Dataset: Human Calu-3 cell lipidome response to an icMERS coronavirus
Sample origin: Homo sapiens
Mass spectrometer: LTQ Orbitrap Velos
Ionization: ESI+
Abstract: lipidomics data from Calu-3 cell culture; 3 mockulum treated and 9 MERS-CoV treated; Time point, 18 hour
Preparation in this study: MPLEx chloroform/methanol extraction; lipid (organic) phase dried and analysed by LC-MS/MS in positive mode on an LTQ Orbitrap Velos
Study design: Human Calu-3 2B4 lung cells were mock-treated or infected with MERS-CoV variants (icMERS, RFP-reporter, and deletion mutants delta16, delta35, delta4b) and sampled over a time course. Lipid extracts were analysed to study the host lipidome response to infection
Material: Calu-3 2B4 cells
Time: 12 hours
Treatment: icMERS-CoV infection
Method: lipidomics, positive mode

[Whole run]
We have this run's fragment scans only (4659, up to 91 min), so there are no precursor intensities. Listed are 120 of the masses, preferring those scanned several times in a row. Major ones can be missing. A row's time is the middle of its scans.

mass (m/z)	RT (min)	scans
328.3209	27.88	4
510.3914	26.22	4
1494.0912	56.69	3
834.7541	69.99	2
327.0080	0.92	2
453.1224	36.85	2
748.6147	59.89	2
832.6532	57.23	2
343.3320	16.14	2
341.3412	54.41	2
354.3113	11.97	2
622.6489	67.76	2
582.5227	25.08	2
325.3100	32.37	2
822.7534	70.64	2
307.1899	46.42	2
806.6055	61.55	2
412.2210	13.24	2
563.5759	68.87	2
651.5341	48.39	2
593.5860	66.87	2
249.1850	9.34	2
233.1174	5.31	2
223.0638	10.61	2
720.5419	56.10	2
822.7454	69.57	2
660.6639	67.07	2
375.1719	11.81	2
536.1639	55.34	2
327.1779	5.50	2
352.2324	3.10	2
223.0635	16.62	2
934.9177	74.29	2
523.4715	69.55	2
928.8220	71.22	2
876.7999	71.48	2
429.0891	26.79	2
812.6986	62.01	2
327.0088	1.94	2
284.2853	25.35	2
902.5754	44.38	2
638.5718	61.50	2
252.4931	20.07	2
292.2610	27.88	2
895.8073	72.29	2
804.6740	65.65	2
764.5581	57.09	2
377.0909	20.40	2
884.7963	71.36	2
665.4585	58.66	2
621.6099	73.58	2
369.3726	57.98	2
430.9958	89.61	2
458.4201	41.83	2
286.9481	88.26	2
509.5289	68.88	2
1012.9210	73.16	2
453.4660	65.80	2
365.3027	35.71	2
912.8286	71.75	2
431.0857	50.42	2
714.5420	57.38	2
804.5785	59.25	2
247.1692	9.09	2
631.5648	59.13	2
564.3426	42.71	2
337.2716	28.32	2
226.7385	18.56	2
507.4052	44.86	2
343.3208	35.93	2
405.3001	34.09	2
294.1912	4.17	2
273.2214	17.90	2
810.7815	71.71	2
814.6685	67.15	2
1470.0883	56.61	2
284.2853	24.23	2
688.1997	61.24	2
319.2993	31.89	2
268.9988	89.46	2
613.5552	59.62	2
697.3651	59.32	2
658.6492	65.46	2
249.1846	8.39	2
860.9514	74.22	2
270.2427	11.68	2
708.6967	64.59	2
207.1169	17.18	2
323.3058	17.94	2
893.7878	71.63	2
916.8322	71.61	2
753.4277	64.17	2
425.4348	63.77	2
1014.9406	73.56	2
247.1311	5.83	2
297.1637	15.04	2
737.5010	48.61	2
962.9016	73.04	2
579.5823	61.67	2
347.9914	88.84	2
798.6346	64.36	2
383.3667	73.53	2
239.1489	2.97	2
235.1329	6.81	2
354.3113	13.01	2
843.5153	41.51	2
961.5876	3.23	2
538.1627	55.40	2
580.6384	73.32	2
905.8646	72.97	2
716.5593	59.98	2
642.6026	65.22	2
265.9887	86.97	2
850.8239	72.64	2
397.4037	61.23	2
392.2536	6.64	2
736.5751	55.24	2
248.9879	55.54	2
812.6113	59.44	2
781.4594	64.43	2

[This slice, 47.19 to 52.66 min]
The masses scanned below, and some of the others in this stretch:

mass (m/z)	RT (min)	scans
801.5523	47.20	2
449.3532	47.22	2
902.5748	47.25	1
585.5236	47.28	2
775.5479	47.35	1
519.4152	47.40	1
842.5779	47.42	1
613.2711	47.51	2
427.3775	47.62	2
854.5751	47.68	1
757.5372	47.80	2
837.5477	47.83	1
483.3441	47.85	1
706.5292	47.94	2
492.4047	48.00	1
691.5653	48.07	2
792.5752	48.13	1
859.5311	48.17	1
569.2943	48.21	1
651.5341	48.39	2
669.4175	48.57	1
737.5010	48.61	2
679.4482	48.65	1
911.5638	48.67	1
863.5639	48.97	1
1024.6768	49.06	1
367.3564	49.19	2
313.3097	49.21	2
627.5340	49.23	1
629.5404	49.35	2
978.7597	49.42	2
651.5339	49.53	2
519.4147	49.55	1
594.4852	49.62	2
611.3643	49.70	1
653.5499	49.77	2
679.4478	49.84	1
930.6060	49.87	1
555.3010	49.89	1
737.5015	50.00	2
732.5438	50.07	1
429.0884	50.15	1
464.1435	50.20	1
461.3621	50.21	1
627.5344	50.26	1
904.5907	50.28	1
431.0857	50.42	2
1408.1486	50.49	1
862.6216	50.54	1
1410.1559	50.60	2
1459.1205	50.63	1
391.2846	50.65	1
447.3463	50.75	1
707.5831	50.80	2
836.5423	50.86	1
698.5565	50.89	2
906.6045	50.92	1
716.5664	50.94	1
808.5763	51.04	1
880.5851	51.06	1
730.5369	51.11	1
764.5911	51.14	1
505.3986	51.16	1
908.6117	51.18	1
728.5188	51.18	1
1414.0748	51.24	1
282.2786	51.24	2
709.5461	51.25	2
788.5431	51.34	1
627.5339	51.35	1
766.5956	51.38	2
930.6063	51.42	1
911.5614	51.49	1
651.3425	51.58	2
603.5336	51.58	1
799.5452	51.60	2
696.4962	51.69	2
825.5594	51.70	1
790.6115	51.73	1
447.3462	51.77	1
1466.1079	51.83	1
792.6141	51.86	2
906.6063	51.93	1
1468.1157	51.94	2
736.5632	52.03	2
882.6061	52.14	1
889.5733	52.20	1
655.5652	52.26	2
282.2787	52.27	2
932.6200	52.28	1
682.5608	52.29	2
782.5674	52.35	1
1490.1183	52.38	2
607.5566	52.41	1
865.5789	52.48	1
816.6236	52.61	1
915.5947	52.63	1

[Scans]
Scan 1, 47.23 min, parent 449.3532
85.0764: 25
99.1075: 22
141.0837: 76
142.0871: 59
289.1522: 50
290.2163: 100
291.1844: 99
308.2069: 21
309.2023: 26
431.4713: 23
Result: Fragments with one fitting formula: 142.0871 C7H12NO2+, 85.0764 C4H9N2+.

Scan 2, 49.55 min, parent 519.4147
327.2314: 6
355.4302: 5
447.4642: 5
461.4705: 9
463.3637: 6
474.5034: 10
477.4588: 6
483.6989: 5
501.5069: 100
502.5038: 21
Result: Best ion formula, uncertain: C31H55N2O4+. A better scan would help confirm this. Much of the strong signal is not assigned to this ion.

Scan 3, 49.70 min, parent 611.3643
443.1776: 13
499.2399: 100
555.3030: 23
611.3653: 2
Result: Best ion formula, uncertain: C40H52O3P+. Confidence 0.66.
Structure candidates for C40H51O3P [M+H]+, most likely first:
CC(C)(C)c1ccc(OP(Oc2ccc(-c3ccccc3)cc2)Oc2ccc(C(C)(C)C)cc2C(C)(C)C)c(C(C)(C)C)c1 (in silico), p=0.10
other, p=0.90
Fragment ions:
443.1776: C28H28O3P+ (loss of C12H24)
499.2399: C32H36O3P+ (loss of C8H16)
555.3030: C36H44O3P+ (loss of C4H8)
611.3653: precursor

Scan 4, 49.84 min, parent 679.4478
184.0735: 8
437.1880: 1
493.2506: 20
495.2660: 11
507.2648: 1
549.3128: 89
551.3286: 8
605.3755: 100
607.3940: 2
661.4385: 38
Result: Losses from the precursor: H2O to 661.4385. Ranked ion formulas (unconfirmed): C42H64O5P+ 0.45; C32H63N4O11+ 0.16.

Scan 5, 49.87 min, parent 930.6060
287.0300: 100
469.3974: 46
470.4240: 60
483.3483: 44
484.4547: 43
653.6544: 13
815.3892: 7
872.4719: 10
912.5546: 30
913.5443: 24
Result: Best ion formula, uncertain: C49H89NO13P+. A better scan would help confirm this.

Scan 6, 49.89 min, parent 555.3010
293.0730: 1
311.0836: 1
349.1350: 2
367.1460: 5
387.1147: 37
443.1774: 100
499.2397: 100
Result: C36H44O3P+; most likely C36H43O3P as [M+H]+. No structure assigned. Confidence 0.86. Class: Benzene and substituted derivatives.
Fragment ions:
367.1460: C22H24O3P+ (loss of C14H20)
387.1147: C24H20O3P+ (loss of C12H24)
443.1774: C28H28O3P+ (loss of C8H16)
499.2397: C32H36O3P+ (loss of C4H8)

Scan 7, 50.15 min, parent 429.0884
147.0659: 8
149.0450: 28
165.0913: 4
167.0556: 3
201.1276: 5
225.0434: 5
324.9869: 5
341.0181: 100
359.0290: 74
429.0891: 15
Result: Reads as siloxane background ion. Confidence 0.95.

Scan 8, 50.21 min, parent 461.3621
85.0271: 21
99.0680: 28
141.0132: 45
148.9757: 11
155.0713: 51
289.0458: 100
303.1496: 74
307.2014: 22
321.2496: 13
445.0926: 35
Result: Composition C29H49O4+; not identified further. A better scan would help confirm this. Much of the strong signal is not assigned to this ion.

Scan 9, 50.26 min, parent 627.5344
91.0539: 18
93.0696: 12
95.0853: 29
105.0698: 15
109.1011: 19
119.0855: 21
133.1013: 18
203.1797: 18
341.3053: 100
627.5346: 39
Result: Best ion formula, uncertain: C41H71O4+.
Fragment ions:
91.0539: C7H7+
93.0696: C7H9+
95.0853: C7H11+
105.0698: C8H9+
109.1011: C8H13+
119.0855: C9H11+
133.1013: C10H13+
203.1797: C15H23+
341.3053: C21H41O3+
627.5346: precursor

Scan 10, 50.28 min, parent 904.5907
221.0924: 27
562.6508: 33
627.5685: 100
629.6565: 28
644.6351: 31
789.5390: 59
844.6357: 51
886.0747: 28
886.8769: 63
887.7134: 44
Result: Best ion formula, uncertain: C47H87NO13P+.

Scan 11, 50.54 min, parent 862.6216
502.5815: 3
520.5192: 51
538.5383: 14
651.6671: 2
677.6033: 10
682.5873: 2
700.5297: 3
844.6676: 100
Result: Composition C46H88NO13+; not identified further. A better scan would help confirm this. Much of the strong signal is not assigned to this ion.

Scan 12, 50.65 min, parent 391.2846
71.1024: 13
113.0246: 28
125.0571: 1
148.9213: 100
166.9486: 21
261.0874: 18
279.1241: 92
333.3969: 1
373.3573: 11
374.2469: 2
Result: Best ion formula, uncertain: C24H39O4+. A better scan would help confirm this. Much of the strong signal is not assigned to this ion.

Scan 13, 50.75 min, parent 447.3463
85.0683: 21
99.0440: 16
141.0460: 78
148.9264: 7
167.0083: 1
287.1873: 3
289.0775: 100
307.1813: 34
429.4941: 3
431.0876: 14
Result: Best ion formula, uncertain: C28H47O4+. A better scan would help confirm this. Much of the strong signal is not assigned to this ion.

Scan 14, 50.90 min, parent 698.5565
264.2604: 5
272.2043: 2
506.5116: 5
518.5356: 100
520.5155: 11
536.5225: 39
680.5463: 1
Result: Reads as inorganic or metal-containing ion. Confidence 0.80.

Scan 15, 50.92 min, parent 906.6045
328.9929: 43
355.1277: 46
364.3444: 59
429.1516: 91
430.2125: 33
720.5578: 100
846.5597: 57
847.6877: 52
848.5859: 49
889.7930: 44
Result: Best ion formula, uncertain: C47H89NO13P+. Another ion of the same compound would help confirm this.

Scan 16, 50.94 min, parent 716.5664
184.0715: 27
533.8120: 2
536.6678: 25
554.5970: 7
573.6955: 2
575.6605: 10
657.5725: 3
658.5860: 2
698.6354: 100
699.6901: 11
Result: Best ion formula, uncertain: C40H78NO9+. A better scan would help confirm this. Much of the strong signal is not assigned to this ion.

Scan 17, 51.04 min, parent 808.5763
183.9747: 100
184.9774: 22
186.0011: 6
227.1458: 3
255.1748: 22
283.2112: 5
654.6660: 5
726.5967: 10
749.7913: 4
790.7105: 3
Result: Best ion formula, uncertain: C46H81NO8P+. The selected precursor is its M+2 isotope peak.

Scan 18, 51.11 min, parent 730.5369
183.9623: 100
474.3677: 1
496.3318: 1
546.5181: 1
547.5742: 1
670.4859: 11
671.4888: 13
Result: Best ion formula, uncertain: C40H77NO8P+. A better scan would help confirm this.

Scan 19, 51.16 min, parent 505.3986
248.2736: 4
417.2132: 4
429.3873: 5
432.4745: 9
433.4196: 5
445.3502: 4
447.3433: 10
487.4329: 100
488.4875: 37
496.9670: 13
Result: Best ion formula, uncertain: C30H53N2O4+. A better scan would help confirm this. Much of the strong signal is not assigned to this ion.

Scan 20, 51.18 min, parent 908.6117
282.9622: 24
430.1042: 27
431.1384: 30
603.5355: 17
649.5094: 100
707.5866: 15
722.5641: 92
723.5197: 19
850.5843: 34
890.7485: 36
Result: Best ion formula, uncertain: C47H89NO13P+. The selected precursor is its M+2 isotope peak.

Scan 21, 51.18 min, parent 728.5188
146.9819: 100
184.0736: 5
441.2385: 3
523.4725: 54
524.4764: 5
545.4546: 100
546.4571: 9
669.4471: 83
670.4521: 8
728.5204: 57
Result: C38H76NNaO8P+; most likely C38H76NO8P as [M+Na]+. No structure assigned. Confidence 0.90.
Fragment ions:
146.9819: C2H5NaO4P+
523.4725: C33H63O4+
669.4471: C35H67NaO8P+ (loss of C3H9N)
728.5204: precursor

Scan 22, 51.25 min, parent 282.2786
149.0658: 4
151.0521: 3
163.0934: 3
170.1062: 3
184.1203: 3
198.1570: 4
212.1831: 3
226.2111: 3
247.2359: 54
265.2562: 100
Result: Composition C18H36NO+; not identified further.

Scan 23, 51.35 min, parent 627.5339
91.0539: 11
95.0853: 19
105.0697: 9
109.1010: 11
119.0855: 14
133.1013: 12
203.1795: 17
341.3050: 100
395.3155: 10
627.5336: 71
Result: Best ion formula, uncertain: C41H71O4+.
Fragment ions:
91.0539: C7H7+
95.0853: C7H11+
105.0697: C8H9+
109.1010: C8H13+
119.0855: C9H11+
133.1013: C10H13+
203.1795: C15H23+
341.3050: C21H41O3+
395.3155: C24H43O4+
627.5336: precursor

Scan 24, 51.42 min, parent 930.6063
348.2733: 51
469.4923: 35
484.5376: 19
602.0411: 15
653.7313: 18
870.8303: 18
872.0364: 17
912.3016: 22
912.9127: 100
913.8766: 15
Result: Best ion formula, uncertain: C49H89NO13P+. Much of the strong signal is not assigned to this ion.

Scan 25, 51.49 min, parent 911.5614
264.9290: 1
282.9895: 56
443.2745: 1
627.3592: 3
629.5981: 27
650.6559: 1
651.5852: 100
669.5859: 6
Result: Probably PI 38:3, C47H85O13P, as [M+Na]+. A better scan would help confirm this. Confidence 0.90.

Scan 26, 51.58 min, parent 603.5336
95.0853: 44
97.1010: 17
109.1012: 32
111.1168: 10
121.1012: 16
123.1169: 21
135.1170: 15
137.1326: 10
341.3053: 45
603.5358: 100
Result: C39H71O4+; most likely C39H72O5 as [M+H-H2O]+. No structure assigned. Confidence 0.90.
Fragment ions:
95.0853: C7H11+
97.1010: C7H13+
109.1012: C8H13+
111.1168: C8H15+
121.1012: C9H13+
123.1169: C9H15+
135.1170: C10H15+
137.1326: C10H17+
341.3053: C21H41O3+
603.5358: precursor

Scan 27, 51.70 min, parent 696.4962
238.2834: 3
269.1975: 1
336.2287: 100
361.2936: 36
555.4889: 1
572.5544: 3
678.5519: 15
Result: Best ion formula, uncertain: C39H71NO7P+. Confidence 0.64.
Fragment ions:
336.2287: C16H35NO4P+

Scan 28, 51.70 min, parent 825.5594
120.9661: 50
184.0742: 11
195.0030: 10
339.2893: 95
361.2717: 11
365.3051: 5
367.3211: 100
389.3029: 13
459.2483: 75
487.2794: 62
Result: Best ion formula, uncertain: C44H83NaO10P+.
Fragment ions:
195.0030: C3H9NaO6P+
339.2893: C21H39O3+
361.2717: C21H38NaO3+
365.3051: C23H41O3+
367.3211: C23H43O3+
389.3029: C23H42NaO3+
459.2483: C21H41NaO7P+
487.2794: C23H45NaO7P+

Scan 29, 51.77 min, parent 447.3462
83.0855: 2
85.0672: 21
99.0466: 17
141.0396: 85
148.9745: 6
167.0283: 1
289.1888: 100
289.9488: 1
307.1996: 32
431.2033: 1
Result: Best ion formula, uncertain: C28H47O4+. A better scan would help confirm this. Much of the strong signal is not assigned to this ion.

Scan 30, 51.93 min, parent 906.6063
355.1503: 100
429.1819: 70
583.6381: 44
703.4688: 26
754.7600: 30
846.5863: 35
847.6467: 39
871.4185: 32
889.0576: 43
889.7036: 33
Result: Best ion formula, uncertain: C47H89NO13P+.

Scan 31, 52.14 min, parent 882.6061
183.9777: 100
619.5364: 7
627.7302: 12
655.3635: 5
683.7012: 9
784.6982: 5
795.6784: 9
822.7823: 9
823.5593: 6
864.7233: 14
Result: Probably PI 36:1, C45H85O13P, as [M+NH4]+. Another ion of the same compound would help confirm this. Confidence 0.75.

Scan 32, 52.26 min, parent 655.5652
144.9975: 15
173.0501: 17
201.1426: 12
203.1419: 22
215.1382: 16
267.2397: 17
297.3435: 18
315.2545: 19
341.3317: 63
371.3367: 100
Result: Best ion formula, uncertain: C43H75O4+. A better scan would help confirm this.

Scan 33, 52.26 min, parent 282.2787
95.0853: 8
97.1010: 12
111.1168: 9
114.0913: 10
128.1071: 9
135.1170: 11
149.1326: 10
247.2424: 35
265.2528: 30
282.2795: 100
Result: A weak lead: FA 18:1 amide, C18H35NO, [M+H]+. Confidence 0.61.
Fragment ions:
95.0853: C7H11+ (loss of C11H25NO)
97.1010: C7H13+ (loss of C11H23NO)
111.1168: C8H15+ (loss of C10H21NO)
114.0913: C6H12NO+ (loss of C12H24)
128.1071: C7H14NO+ (loss of C11H22)
135.1170: C10H15+
149.1326: C11H17+
247.2424: C18H31+ (loss of H2O + NH3)
265.2528: C18H33O+ (loss of NH3)
282.2795: precursor

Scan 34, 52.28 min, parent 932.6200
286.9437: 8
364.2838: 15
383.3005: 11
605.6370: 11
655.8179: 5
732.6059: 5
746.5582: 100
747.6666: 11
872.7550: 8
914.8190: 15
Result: Best ion formula, uncertain: C49H91NO13P+. A better scan would help confirm this. Confidence 0.72.
Fragment ions:
286.9437: C5H4O12P+
364.2838: C22H38NO3+
732.6059: C45H83NO4P+
746.5582: C44H76NO8+

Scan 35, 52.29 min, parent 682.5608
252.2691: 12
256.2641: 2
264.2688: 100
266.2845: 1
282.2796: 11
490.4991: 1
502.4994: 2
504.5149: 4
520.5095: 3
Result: Probably HexCer 34:1;O2, C40H77NO8, as [M+H-H2O]+. Confidence 0.81.
Fragment ions:
252.2691: C17H34N+
264.2688: C18H34N+
282.2796: C18H36NO+

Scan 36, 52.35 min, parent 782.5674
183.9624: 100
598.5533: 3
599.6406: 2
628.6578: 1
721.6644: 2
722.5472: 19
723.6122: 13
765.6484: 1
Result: Composition C44H81NO8P+; not identified further. A better scan would help confirm this.

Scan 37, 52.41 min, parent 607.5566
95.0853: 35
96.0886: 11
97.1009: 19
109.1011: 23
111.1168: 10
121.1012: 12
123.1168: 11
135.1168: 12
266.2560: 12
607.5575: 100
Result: Best ion formula, uncertain: C39H73O4+.

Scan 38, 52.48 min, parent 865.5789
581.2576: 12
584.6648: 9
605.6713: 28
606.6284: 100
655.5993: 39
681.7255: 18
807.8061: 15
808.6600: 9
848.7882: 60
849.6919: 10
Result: Best ion formula, uncertain: C45H86O13P+. Another ion of the same compound would help confirm this.

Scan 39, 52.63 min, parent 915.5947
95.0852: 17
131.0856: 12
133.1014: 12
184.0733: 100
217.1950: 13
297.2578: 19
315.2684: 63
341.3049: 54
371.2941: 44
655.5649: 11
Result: Fragments with one fitting formula: 133.1014 C10H13+, 131.0856 C10H11+, 95.0852 C7H11+.

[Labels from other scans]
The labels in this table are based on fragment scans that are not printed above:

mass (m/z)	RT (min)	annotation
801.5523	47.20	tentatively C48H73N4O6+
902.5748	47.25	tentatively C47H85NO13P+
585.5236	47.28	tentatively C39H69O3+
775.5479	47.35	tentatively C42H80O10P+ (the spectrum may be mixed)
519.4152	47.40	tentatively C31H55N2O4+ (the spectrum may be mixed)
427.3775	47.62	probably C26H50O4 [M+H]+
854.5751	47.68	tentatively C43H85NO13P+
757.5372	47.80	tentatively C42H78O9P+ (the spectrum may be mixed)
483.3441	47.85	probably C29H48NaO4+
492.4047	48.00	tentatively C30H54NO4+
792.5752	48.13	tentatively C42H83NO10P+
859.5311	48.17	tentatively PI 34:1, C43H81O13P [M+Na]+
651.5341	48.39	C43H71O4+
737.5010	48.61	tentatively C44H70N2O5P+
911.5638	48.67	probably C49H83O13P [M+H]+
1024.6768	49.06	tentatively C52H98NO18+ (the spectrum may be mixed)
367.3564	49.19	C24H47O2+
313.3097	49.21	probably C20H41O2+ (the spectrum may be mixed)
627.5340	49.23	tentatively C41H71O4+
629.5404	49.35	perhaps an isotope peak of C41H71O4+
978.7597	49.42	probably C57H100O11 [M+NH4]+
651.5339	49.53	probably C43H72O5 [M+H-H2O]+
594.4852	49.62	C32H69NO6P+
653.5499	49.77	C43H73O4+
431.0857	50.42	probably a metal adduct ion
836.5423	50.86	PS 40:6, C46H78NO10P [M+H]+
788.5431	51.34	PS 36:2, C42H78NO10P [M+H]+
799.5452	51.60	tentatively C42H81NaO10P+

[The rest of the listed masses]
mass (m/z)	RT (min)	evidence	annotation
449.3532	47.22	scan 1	unknown
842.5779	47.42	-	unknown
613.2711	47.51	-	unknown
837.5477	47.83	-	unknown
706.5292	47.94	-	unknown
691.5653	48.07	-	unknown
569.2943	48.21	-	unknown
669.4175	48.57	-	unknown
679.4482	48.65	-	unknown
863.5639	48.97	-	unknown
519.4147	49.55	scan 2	tentatively C31H55N2O4+ (the spectrum may be mixed)
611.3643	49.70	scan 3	tentatively C40H52O3P+
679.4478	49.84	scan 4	unknown
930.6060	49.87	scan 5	tentatively C49H89NO13P+
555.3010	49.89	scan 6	probably C36H43O3P [M+H]+
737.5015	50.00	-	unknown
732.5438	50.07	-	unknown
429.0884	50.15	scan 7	probably a siloxane background ion
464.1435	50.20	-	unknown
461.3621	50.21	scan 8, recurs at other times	probably C29H49O4+ (the spectrum may be mixed) (perhaps background, or a peak's tail)
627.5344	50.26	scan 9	tentatively C41H71O4+
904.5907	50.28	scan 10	tentatively C47H87NO13P+
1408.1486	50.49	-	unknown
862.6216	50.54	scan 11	probably C46H88NO13+ (the spectrum may be mixed)
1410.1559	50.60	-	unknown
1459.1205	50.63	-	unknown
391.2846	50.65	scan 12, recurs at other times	tentatively C24H39O4+ (the spectrum may be mixed) (perhaps background, or a peak's tail)
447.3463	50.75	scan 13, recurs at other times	tentatively C28H47O4+ (the spectrum may be mixed) (perhaps background, or a peak's tail)
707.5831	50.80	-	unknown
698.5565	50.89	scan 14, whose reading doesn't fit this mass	unknown
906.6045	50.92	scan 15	tentatively C47H89NO13P+
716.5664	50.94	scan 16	tentatively C40H78NO9+ (the spectrum may be mixed)
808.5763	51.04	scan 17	perhaps an isotope peak of C46H81NO8P+
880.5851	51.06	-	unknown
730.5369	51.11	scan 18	tentatively C40H77NO8P+
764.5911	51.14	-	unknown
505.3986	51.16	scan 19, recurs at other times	tentatively C30H53N2O4+ (the spectrum may be mixed) (perhaps background, or a peak's tail)
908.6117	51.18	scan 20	perhaps an isotope peak of C47H89NO13P+
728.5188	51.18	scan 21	probably C38H76NO8P [M+Na]+
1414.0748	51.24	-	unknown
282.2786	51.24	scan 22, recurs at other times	probably C18H36NO+ (perhaps background, or a peak's tail)
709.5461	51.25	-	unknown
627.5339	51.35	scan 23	tentatively C41H71O4+
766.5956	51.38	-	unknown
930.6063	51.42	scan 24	tentatively C49H89NO13P+ (the spectrum may be mixed)
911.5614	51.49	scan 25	likely PI 38:3, C47H85O13P [M+Na]+
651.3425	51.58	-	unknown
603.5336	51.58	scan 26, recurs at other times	probably C39H72O5 [M+H-H2O]+ (perhaps background, or a peak's tail)
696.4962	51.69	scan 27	tentatively C39H71NO7P+
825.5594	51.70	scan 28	tentatively C44H83NaO10P+
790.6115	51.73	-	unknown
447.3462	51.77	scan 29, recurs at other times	tentatively C28H47O4+ (the spectrum may be mixed) (perhaps background, or a peak's tail)
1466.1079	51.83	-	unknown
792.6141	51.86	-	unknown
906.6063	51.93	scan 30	tentatively C47H89NO13P+
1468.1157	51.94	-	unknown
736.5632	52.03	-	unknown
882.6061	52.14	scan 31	likely PI 36:1, C45H85O13P [M+NH4]+
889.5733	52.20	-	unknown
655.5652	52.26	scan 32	tentatively C43H75O4+
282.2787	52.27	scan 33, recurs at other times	tentatively FA 18:1 amide, C18H35NO [M+H]+, usually a lab contaminant (perhaps background, or a peak's tail)
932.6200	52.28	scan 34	tentatively C49H91NO13P+
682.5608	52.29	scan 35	likely HexCer 34:1;O2, C40H77NO8 [M+H-H2O]+
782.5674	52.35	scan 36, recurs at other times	probably C44H81NO8P+ (perhaps background, or a peak's tail)
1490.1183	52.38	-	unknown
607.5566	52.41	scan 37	perhaps an isotope peak of C39H73O4+
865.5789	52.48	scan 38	tentatively C45H86O13P+
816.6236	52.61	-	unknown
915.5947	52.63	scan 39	unknown